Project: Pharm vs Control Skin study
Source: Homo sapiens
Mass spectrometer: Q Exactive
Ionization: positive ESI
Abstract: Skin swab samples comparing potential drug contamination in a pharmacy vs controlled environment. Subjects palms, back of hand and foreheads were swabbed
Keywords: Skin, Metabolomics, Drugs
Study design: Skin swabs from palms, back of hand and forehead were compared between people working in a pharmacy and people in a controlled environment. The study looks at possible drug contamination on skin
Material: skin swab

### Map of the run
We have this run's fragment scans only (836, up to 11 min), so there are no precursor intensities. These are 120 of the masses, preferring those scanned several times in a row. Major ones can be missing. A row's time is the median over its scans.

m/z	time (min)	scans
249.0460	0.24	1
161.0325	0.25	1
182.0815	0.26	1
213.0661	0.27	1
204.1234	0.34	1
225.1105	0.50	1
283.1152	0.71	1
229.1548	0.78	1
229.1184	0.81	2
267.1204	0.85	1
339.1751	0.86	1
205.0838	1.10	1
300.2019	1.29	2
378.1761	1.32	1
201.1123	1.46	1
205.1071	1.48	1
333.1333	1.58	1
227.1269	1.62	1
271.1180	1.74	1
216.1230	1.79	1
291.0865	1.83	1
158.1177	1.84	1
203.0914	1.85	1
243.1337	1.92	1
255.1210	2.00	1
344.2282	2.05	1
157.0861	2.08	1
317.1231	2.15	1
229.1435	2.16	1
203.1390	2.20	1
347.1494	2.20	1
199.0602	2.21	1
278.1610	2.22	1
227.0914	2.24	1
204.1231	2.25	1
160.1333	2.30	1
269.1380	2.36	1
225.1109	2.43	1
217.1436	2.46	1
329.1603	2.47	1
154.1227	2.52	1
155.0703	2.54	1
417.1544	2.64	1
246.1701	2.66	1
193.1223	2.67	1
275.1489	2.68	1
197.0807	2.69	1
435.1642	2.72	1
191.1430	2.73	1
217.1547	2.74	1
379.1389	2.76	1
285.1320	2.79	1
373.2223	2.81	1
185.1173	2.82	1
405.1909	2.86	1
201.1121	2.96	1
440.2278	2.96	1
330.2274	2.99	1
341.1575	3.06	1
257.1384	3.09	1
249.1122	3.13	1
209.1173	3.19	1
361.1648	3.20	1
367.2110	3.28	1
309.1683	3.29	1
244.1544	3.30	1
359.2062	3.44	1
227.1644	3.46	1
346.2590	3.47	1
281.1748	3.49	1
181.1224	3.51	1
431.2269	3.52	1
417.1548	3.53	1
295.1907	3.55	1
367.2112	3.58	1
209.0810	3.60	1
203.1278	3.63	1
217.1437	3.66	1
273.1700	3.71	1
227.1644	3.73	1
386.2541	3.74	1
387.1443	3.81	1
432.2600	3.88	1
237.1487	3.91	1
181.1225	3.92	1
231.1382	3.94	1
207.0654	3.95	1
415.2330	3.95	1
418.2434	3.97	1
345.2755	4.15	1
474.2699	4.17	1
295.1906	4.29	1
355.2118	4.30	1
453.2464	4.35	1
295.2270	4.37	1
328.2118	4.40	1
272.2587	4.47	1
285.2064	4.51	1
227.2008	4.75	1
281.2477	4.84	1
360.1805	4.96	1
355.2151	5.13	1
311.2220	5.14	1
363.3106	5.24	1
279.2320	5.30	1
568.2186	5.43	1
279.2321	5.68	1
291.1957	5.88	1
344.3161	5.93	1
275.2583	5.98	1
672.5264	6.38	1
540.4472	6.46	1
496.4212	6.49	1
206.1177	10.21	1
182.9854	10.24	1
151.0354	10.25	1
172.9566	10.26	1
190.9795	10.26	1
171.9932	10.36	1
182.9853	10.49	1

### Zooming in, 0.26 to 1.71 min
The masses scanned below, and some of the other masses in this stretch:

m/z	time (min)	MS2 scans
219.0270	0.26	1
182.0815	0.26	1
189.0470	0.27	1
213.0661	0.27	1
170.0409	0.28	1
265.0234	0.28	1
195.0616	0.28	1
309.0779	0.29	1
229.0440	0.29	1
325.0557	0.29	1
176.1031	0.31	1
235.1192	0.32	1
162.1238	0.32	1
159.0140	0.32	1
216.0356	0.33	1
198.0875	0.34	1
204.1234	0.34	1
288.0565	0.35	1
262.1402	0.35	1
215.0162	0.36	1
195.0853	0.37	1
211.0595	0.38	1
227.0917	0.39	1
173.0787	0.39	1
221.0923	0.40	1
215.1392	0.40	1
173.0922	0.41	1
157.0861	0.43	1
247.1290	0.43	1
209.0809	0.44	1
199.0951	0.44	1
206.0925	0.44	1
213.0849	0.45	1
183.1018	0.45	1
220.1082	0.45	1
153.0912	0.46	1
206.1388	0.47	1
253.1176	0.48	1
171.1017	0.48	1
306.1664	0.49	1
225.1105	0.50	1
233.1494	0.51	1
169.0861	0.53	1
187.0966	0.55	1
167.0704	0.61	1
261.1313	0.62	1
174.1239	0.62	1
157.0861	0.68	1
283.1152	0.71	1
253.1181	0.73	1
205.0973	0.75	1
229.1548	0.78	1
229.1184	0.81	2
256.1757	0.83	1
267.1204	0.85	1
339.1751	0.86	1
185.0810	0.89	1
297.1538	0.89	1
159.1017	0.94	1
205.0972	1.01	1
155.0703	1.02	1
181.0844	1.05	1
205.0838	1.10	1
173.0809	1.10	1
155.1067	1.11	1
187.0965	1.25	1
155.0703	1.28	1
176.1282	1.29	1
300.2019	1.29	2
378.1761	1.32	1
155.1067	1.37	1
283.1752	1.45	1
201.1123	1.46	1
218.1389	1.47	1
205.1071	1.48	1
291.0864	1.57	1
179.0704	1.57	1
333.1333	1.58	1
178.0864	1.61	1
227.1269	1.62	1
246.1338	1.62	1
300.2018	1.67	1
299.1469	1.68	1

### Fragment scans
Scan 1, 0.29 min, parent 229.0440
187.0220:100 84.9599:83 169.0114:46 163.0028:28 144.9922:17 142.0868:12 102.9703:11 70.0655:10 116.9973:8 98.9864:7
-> Low-mass fragments fit 70.0655 C4H8N+.

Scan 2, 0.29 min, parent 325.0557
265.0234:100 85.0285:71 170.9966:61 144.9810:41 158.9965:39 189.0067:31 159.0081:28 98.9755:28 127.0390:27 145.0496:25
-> Low-mass fragments fit 145.0496 C6H9O4+, 127.0390 C6H7O3+, 85.0285 C4H5O2+.

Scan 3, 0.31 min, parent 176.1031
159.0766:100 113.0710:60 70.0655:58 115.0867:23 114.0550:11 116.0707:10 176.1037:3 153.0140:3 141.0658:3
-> Neutral formula C6H13N3O3 ([M+H]+); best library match Citrulline, SMILES NC(=O)NCCCC(N)C(=O)O. Compound class: Organic acids and derivatives > Carboxylic acids and derivatives.
Peak assignments: 70.0655 C4H8N+ loss of C2H6N2O3; 113.0710 C5H9N2O+ loss of CH5NO2; 114.0550 C5H8NO2+ loss of CH6N2O; 115.0867 C5H11N2O+ loss of CH3NO2; 116.0707 C5H10NO2+ from *CCCC(N)C(=O)O; 141.0658 C6H9N2O2+ loss of H2O + NH3; 159.0766 C6H11N2O3+ loss of NH3; 176.1037 C6H14N3O3+ precursor

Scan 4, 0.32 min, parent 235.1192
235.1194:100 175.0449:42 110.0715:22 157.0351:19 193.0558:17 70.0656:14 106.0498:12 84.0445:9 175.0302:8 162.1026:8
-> Ion formula C11H15N4O2+; adduct and structure open. This scan alone may not settle the call.

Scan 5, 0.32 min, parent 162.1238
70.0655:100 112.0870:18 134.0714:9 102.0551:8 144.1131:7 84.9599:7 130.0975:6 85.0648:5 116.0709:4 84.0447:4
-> Likely formula C6H15N3O2 ([M+H]+, ion C6H16N3O2+).
Peak assignments: 70.0655 C4H8N+ loss of C2H8N2O2; 85.0648 C5H9O+ loss of CH7N3O; 102.0551 C4H8NO2+ loss of C2H8N2; 112.0870 C5H10N3+; 130.0975 C5H12N3O+ loss of CH4O; 144.1131 C6H14N3O+ loss of H2O

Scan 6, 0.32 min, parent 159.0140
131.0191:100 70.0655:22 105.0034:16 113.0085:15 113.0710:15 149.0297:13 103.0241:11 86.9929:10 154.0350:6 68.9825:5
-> Neutral losses: CO to 131.0191, CH2O2 to 113.0085.

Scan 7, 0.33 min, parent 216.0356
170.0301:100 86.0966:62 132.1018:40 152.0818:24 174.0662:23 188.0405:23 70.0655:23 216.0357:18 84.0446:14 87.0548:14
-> Neutral losses: CO to 188.0405, CH2O2 to 170.0301.

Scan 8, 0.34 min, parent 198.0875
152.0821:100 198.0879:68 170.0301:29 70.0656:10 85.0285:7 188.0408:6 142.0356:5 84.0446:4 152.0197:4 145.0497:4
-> Likely formula C8H11N3O3 ([M+H]+, ion C8H12N3O3+).
Peak assignments: 70.0656 C4H8N+ loss of C4H4N2O3; 84.0446 C4H6NO+ loss of C4H6N2O2; 85.0285 C4H5O2+ loss of C4H7N3O; 152.0821 C7H10N3O+ loss of CH2O2; 198.0879 C8H12N3O3+ precursor
Structure candidates for C8H11N3O3 [M+H]+, most likely first: N-Acetylhistidine, CC(=O)NC(Cc1cnc[nH]1)C(=O)O (0.45); not listed (0.55)

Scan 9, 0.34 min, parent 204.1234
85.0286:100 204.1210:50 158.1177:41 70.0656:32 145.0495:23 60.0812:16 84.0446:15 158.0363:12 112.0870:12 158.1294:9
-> Ion formula C9H18NO4+; adduct and structure open.
Peak assignments: 60.0812 C3H10N+ loss of C6H8O4; 70.0656 C4H8N+ loss of C5H10O4; 84.0446 C4H6NO+ loss of C5H12O3; 85.0286 C4H5O2+ loss of C5H13NO2; 145.0495 C6H9O4+ loss of C3H9N; 158.1177 C8H16NO2+ loss of CH2O2; 204.1210 C9H18NO4+ precursor

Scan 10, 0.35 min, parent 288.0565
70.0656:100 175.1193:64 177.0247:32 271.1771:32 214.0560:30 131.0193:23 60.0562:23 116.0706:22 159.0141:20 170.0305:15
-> Neutral losses: C2H2O3 to 214.0560, C5H7NO3 to 159.0141. Low-mass fragments fit 70.0656 C4H8N+. Commonly read as 70.0656 (proline immonium), though other structures fit.

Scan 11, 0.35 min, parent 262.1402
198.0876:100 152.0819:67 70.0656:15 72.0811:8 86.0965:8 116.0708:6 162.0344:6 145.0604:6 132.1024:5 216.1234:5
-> Ranked ion formulas (unconfirmed): C10H20N3O5+ 0.46. Low-mass fragments fit 116.0708 C5H10NO2+, 86.0965 C5H12N+, 72.0811 C4H10N+, 70.0656 C4H8N+. Commonly read as 70.0656 (proline immonium), though other structures fit.

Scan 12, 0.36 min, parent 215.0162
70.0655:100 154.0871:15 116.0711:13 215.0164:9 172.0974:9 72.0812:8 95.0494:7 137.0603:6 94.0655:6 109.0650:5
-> Unassigned.

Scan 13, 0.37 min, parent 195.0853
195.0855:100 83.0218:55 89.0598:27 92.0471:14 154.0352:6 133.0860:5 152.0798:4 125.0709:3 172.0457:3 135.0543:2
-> Likely formula C6H12N4O2 ([M+Na]+, ion C6H12N4NaO2+).
Peak assignments: 89.0598 C4H9O2+ loss of C2H3N4Na; 92.0471 C4H7NNa+ loss of C2H5N3O2; 125.0709 C6H9N2O+ loss of H3N2NaO; 152.0798 C5H11N3NaO+ loss of HNCO; 195.0855 C6H12N4NaO2+ precursor
Structure candidates for C6H12N4O2 [M+Na]+, most likely first: NC(=O)NC1CCCN1C(N)=O (in silico) (0.16); Crotonylidene diurea, CC1CC(NC(N)=O)NC(=O)N1 (0.10); not listed (0.74)

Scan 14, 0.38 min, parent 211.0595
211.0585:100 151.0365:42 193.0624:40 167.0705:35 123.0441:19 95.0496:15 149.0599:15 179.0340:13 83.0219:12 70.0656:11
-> Appears at about the same time as scan 13, and together they fit one molecule, C6H12N4O2, as [M+Na]+ there and [M+K]+ here. From this scan alone: Neutral losses: CH4O to 179.0340, CO2 to 167.0705. Low-mass fragments fit 167.0705 C9H11O3+, 123.0441 C7H7O2+, 95.0496 C6H7O+.

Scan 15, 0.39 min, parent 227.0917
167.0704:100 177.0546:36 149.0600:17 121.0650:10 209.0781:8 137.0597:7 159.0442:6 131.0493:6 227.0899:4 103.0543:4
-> Likely formula C11H14O5 ([M+H]+, ion C11H15O5+).
Peak assignments: 103.0543 C8H7+ loss of C3H8O5; 121.0650 C8H9O+ loss of C3H6O4; 131.0493 C9H7O+; 137.0597 C8H9O2+ loss of C3H6O3; 149.0600 C9H9O2+ loss of C2H6O3; 159.0442 C10H7O2+; 167.0704 C9H11O3+ loss of C2H4O2; 177.0546 C10H9O3+; 227.0899 C11H15O5+ precursor

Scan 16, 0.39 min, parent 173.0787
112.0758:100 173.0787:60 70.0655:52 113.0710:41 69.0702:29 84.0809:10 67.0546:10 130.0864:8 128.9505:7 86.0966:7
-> Low-mass fragments fit 113.0710 C5H9N2O+, 70.0655 C4H8N+. Commonly read as 70.0655 (proline immonium), though other structures fit.

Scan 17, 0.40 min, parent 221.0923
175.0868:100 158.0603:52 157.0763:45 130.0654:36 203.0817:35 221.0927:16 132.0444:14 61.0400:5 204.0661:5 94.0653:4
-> Tentatively Oxindolylalanine, NC(CC1C(=O)Nc2ccccc21)C(=O)O (C11H12N2O3, [M+H]+). Class: Indoles and derivatives.
Peak assignments: 130.0654 C9H8N+ loss of C2H5NO3; 132.0444 C8H6NO+ loss of C3H7NO2; 157.0763 C10H9N2+ loss of CH2O2 + H2O; 158.0603 C10H8NO+ loss of CH5NO2; 175.0868 C10H11N2O+ loss of CH2O2; 203.0817 C11H11N2O2+ loss of H2O; 204.0661 C11H10NO3+ loss of NH3; 221.0927 C11H13N2O3+ precursor
Structure candidates for C11H12N2O3 [M+H]+, most likely first: Oxindolylalanine, NC(CC1C(=O)Nc2ccccc21)C(=O)O (0.54); O=C(O)C1CC2c3ccccc3NOC2N1 (0.04); 2-(3-amino-2-oxo-3,4-dihydro-1H-quinolin-4-yl)acetic acid, NC1C(=O)Nc2ccccc2C1CC(=O)O (0.04); O=C(O)C1CC2(O)c3ccccc3NC2N1 (0.03); not listed (0.35)

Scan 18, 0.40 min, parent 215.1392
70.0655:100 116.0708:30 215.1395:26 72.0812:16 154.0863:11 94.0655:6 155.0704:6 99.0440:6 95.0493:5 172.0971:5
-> Likely formula C10H18N2O3 ([M+H]+, ion C10H19N2O3+). Class: Carboxylic acids and derivatives.
Peak assignments: 70.0655 C4H8N+ loss of C6H11NO3; 72.0812 C4H10N+ loss of C6H9NO3; 94.0655 C6H8N+ loss of C4H11NO3; 95.0493 C6H7O+ loss of C4H12N2O2; 99.0440 C5H7O2+ loss of C5H12N2O; 116.0708 C5H10NO2+ loss of C5H9NO; 154.0863 C8H12NO2+ loss of C2H7NO; 155.0704 C8H11O3+ loss of C2H8N2; 172.0971 C8H14NO3+ loss of C2H5N; 215.1395 C10H19N2O3+ precursor
Structure candidates for C10H18N2O3 [M+H]+, most likely first: H-Pro-Val-OH, CC(C)C(NC(=O)C1CCCN1)C(=O)O (0.11); not listed (0.89)

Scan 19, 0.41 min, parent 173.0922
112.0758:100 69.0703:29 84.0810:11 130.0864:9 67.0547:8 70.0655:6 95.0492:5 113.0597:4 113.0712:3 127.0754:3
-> Likely formula C7H12N2O3 ([M+H]+, ion C7H13N2O3+).
Peak assignments: 67.0547 C5H7+ loss of C2H6N2O3; 69.0703 C5H9+ loss of C2H4N2O3; 70.0655 C4H8N+ loss of C3H5NO3; 84.0810 C5H10N+ loss of C2H3NO3; 95.0492 C6H7O+ loss of CH6N2O2; 112.0758 C6H10NO+ loss of CH3NO2; 113.0597 C6H9O2+ loss of CH4N2O; 130.0864 C6H12NO2+ loss of HNCO

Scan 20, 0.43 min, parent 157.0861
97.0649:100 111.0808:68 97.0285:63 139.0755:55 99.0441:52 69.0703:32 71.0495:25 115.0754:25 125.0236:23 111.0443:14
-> Ion formula C8H13O3+; adduct and structure open.
Peak assignments: 69.0703 C5H9+ loss of C3H4O3; 71.0495 C4H7O+ loss of C4H6O2; 97.0285 C5H5O2+ loss of C3H8O; 97.0649 C6H9O+ loss of C2H4O2; 99.0441 C5H7O2+ loss of C3H6O; 111.0443 C6H7O2+ loss of C2H6O; 111.0808 C7H11O+ loss of CH2O2; 115.0754 C6H11O2+ loss of C2H2O; 139.0755 C8H11O2+ loss of H2O

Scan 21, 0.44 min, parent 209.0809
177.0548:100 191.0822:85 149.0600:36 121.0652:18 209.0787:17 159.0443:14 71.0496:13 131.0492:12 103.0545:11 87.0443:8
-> Elutes with scan 15, and together they fit one molecule, C11H14O5, as [M+H]+ there and [M+H-H2O]+ here. The ion is then C11H13O4+.
Peak assignments: 71.0496 C4H7O+ loss of C7H6O3; 87.0443 C4H7O2+ loss of C7H6O2; 103.0545 C8H7+ loss of C3H6O4; 121.0652 C8H9O+ loss of C3H4O3; 131.0492 C9H7O+ loss of C2H6O3; 149.0600 C9H9O2+ loss of C2H4O2; 159.0443 C10H7O2+; 177.0548 C10H9O3+ loss of CH4O; 209.0787 C11H13O4+ precursor

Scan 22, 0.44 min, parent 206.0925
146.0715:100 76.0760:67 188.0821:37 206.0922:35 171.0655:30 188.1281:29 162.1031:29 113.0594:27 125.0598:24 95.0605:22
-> Likely formula C10H11N3O2 ([M+H]+, ion C10H12N3O2+).
Peak assignments: 95.0605 C5H7N2+ loss of C5H5NO2; 113.0594 C6H9O2+ loss of C4H3N3; 125.0598 C7H9O2+ loss of C3H3N3; 146.0715 C8H8N3+ loss of C2H4O2; 162.1031 C9H12N3+ loss of CO2; 188.0821 C10H10N3O+ loss of H2O; 206.0922 C10H12N3O2+ precursor

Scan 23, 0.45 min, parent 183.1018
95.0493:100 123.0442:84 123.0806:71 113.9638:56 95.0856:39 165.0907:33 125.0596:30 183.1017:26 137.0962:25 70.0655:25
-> Ion C10H15O3+; neutral C10H14O3, RDBE 4; structure open.
Peak assignments: 95.0493 C6H7O+ loss of C4H8O2; 95.0856 C7H11+ loss of C3H4O3; 123.0442 C7H7O2+ loss of C3H8O; 123.0806 C8H11O+ loss of C2H4O2; 125.0596 C7H9O2+ loss of C3H6O; 137.0962 C9H13O+ loss of CH2O2; 165.0907 C10H13O2+ loss of H2O; 183.1017 C10H15O3+ precursor

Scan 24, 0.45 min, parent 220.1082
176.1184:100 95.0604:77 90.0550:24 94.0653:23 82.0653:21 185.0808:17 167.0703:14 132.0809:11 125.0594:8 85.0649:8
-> Likely formula C11H13N3O2 ([M+H]+, ion C11H14N3O2+).
Peak assignments: 82.0653 C5H8N+ loss of C6H6N2O2; 85.0649 C5H9O+ loss of C6H5N3O; 90.0550 C3H8NO2+ loss of C8H6N2; 94.0653 C6H8N+ loss of C5H6N2O2; 95.0604 C5H7N2+ loss of C6H7NO2; 125.0594 C7H9O2+ loss of C4H5N3; 132.0809 C9H10N+ loss of C2H4N2O2; 176.1184 C10H14N3+ loss of CO2

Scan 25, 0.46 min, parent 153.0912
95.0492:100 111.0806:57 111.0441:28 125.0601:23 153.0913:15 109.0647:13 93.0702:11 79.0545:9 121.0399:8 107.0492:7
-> Ion formula C9H13O2+; adduct and structure open.
Peak assignments: 79.0545 C6H7+ loss of C3H6O2; 93.0702 C7H9+ loss of C2H4O2; 95.0492 C6H7O+ loss of C3H6O; 107.0492 C7H7O+ loss of C2H6O; 109.0647 C7H9O+ loss of C2H4O; 111.0441 C6H7O2+ loss of C3H6; 111.0806 C7H11O+ loss of C2H2O; 125.0601 C7H9O2+ loss of C2H4; 153.0913 C9H13O2+ precursor

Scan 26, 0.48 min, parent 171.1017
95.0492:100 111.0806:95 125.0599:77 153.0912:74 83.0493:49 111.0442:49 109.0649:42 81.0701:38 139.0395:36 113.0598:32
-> Likely formula C9H14O3 ([M+H]+, ion C9H15O3+).
Peak assignments: 81.0701 C6H9+ loss of C3H6O3; 83.0493 C5H7O+ loss of C4H8O2; 95.0492 C6H7O+ loss of C3H8O2; 109.0649 C7H9O+ loss of C2H6O2; 111.0442 C6H7O2+ loss of C3H8O; 111.0806 C7H11O+ loss of C2H4O2; 113.0598 C6H9O2+ loss of C3H6O; 125.0599 C7H9O2+ loss of C2H6O; 153.0912 C9H13O2+ loss of H2O

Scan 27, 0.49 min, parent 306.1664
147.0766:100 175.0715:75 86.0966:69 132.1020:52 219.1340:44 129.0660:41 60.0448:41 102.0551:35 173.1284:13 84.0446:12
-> Likely formula C12H23N3O6 ([M+H]+, ion C12H24N3O6+). Class: Polypeptides.
Peak assignments: 60.0448 C2H6NO+; 84.0446 C4H6NO+; 86.0966 C5H12N+; 102.0551 C4H8NO2+; 129.0660 C5H9N2O2+ loss of C7H15NO4; 132.1020 C6H14NO2+ loss of C6H10N2O4; 147.0766 C5H11N2O3+ loss of C7H13NO3; 173.1284 C8H17N2O2+ loss of C4H7NO4; 175.0715 C6H11N2O4+ loss of C6H13NO2; 219.1340 C9H19N2O4+ loss of C3H5NO2
Structure candidates for C12H23N3O6 [M+H]+, most likely first: Ser-Ser-Leu, CC(C)CC(NC(=O)C(CO)NC(=O)C(N)CO)C(=O)O (0.49); Ser-Ser-Ile, CCC(C)C(NC(=O)C(CO)NC(=O)C(N)CO)C(=O)O (0.10); not listed (0.41)

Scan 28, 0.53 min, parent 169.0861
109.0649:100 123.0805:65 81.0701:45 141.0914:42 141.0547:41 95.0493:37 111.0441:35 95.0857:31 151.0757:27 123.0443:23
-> Ion formula C9H13O3+; adduct and structure open.
Peak assignments: 81.0701 C6H9+ loss of C3H4O3; 95.0493 C6H7O+ loss of C3H6O2; 95.0857 C7H11+ loss of C2H2O3; 109.0649 C7H9O+ loss of C2H4O2; 111.0441 C6H7O2+ loss of C3H6O; 123.0443 C7H7O2+ loss of C2H6O; 123.0805 C8H11O+ loss of CH2O2; 141.0547 C7H9O3+ loss of C2H4; 141.0914 C8H13O2+ loss of CO; 151.0757 C9H11O2+ loss of H2O

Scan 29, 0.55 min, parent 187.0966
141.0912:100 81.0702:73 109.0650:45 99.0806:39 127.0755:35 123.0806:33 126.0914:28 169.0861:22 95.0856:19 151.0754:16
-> Likely formula C9H14O4 ([M+H]+, ion C9H15O4+).
Peak assignments: 81.0702 C6H9+ loss of C3H6O4; 95.0856 C7H11+ loss of C2H4O4; 99.0806 C6H11O+ loss of C3H4O3; 109.0650 C7H9O+ loss of C2H6O3; 123.0806 C8H11O+ loss of CH2O2 + H2O; 127.0755 C7H11O2+ loss of C2H4O2; 141.0912 C8H13O2+ loss of CH2O2; 151.0754 C9H11O2+ loss of 2 H2O; 169.0861 C9H13O3+ loss of H2O

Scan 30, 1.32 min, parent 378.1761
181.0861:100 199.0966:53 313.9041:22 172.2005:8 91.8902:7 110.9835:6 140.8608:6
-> Ion formula C16H28NO9+; adduct and structure open.
Peak assignments: 181.0861 C10H13O3+ loss of C6H15NO6; 199.0966 C10H15O4+ loss of C6H13NO5
Structure candidates for C16H24O9 [M+NH4]+, most likely first: Deoxyloganic acid (Not validated), CC1CCC2C(C(=O)O)=COC(OC3OC(CO)C(O)C(O)C3O)C12 (0.08); CC1CCC2C(C(=O)OC3OC(CO)C(O)C(O)C3O)=COC(O)C12 (0.06); not listed (0.86)

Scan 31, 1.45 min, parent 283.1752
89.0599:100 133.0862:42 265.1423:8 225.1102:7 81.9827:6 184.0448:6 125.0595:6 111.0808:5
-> Tentatively Hexaethylene glycol, OCCOCCOCCOCCOCCOCCO (C12H26O7, [M+H]+). Class: Organooxygen compounds.
Peak assignments: 89.0599 C4H9O2+ loss of C8H18O5; 111.0808 C7H11O+; 125.0595 C7H9O2+; 133.0862 C6H13O3+ loss of C6H14O4
Structure candidates for C12H26O7 [M+H]+, most likely first: Hexaethylene glycol, OCCOCCOCCOCCOCCOCCO (0.65); not listed (0.35)

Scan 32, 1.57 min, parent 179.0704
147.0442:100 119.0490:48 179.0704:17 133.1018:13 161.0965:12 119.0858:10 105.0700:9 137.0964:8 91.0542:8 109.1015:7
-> [M+H]+ of C10H10O3; a weak lead is Methyl 4-hydroxycinnamate, COC(=O)C=Cc1ccc(O)cc1 or something close to it.
Peak assignments: 91.0542 C7H7+ loss of C3H4O3; 105.0700 C8H9+ loss of C2H2O3; 119.0490 C8H7O+ loss of C2H4O2; 147.0442 C9H7O2+ loss of CH4O; 179.0704 C10H11O3+ precursor
Structure candidates for C10H10O3 [M+H]+, most likely first: Methyl 4-hydroxycinnamate, COC(=O)C=Cc1ccc(O)cc1 (0.38); Coniferyl aldehyde, COc1cc(C=CC=O)ccc1O (0.07); not listed (0.55)

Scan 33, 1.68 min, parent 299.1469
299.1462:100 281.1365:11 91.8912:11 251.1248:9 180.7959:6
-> Tentative composition C13H24NaO6+.
Peak assignments: 251.1248 C12H20NaO4+ loss of CH4O2; 281.1365 C13H22NaO5+ loss of H2O; 299.1462 C13H24NaO6+ precursor

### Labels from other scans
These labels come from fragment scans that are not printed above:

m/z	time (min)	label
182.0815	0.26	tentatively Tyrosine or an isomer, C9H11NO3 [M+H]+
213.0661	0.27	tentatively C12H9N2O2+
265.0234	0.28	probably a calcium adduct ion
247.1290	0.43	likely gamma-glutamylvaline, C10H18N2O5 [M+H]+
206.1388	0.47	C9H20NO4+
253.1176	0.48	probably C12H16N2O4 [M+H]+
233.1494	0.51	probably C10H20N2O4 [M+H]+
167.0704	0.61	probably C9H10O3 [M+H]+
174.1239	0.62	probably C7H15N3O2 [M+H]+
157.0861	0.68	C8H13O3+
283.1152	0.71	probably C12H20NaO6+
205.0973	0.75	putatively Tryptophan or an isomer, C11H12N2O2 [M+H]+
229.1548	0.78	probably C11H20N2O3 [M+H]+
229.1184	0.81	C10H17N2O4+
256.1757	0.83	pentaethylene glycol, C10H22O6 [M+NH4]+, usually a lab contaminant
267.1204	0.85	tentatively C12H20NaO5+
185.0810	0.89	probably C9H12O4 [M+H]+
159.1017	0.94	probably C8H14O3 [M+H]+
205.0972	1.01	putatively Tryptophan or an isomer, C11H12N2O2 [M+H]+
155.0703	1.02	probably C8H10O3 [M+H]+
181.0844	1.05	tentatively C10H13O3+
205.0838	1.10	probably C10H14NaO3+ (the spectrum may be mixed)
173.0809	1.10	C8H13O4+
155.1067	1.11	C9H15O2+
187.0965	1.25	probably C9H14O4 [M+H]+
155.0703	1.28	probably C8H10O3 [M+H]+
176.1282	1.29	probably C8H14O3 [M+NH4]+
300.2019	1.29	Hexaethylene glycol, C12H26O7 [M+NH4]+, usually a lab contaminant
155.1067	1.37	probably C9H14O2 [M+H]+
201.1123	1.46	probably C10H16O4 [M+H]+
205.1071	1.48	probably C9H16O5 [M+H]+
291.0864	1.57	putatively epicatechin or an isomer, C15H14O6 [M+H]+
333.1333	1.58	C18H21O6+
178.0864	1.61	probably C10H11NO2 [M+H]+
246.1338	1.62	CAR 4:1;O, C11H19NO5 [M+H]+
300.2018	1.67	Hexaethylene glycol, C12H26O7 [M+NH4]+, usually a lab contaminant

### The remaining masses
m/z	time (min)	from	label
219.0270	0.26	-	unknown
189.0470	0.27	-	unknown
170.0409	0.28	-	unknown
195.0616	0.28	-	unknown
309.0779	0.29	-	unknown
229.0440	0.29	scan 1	unknown
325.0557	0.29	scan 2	unknown
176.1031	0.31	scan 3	putatively Citrulline, C6H13N3O3 [M+H]+
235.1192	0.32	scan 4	probably C11H15N4O2+
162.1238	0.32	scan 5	probably C6H15N3O2 [M+H]+
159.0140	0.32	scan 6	unknown
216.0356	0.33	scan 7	unknown
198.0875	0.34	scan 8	probably C8H11N3O3 [M+H]+
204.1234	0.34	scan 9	C9H18NO4+
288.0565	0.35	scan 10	unknown
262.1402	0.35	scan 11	unknown
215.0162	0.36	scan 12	unknown
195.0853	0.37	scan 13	probably C6H12N4O2 [M+Na]+
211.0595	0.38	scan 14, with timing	probably [M+K]+ of the molecule that gives 195.0853 (C6H12N4O2)
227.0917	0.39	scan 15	probably C11H14O5 [M+H]+
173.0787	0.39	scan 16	unknown
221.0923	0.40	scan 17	tentatively Oxindolylalanine, C11H12N2O3 [M+H]+
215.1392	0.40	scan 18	probably C10H18N2O3 [M+H]+
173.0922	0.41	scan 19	probably C7H12N2O3 [M+H]+
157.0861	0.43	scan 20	C8H13O3+
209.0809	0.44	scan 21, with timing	probably [M+H-H2O]+ of the molecule that gives 227.0917 (C11H14O5)
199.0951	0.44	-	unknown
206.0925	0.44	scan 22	probably C10H11N3O2 [M+H]+
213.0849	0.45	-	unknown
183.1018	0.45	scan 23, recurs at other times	C10H15O3+ (perhaps background, or a peak's tail)
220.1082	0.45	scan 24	probably C11H13N3O2 [M+H]+
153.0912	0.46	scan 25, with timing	probably [M+H-H2O]+ of the molecule that gives 171.1017 (C9H14O3)
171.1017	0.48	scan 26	probably C9H14O3 [M+H]+
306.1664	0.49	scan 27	probably C12H23N3O6 [M+H]+
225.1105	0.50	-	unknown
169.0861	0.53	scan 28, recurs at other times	C9H13O3+ (perhaps background, or a peak's tail)
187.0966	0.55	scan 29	probably C9H14O4 [M+H]+
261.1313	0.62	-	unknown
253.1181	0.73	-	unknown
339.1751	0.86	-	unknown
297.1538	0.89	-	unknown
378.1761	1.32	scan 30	C16H28NO9+
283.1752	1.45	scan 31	tentatively Hexaethylene glycol, C12H26O7 [M+H]+, usually a lab contaminant
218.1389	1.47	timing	probably [M+NH4]+ of the molecule that gives 201.1123 (C10H16O4)
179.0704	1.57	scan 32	tentatively Methyl 4-hydroxycinnamate or an isomer, C10H10O3 [M+H]+
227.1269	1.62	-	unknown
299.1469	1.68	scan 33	tentatively C13H24NaO6+

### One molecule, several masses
- At 0.37 min, 2 masses probably come from one molecule, C6H12N4O2: 195.0853 [M+Na]+ and 211.0595 [M+K]+.
- At 0.39 min, 2 masses probably come from one molecule, C11H14O5: 227.0917 [M+H]+ and 209.0809 [M+H-H2O]+.
- At 0.48 min, 2 masses probably come from one molecule, C9H14O3: 171.1017 [M+H]+ and 153.0912 [M+H-H2O]+.
- At 1.46 min, 2 masses probably come from one molecule, C10H16O4: 201.1123 [M+H]+ and 218.1389 [M+NH4]+.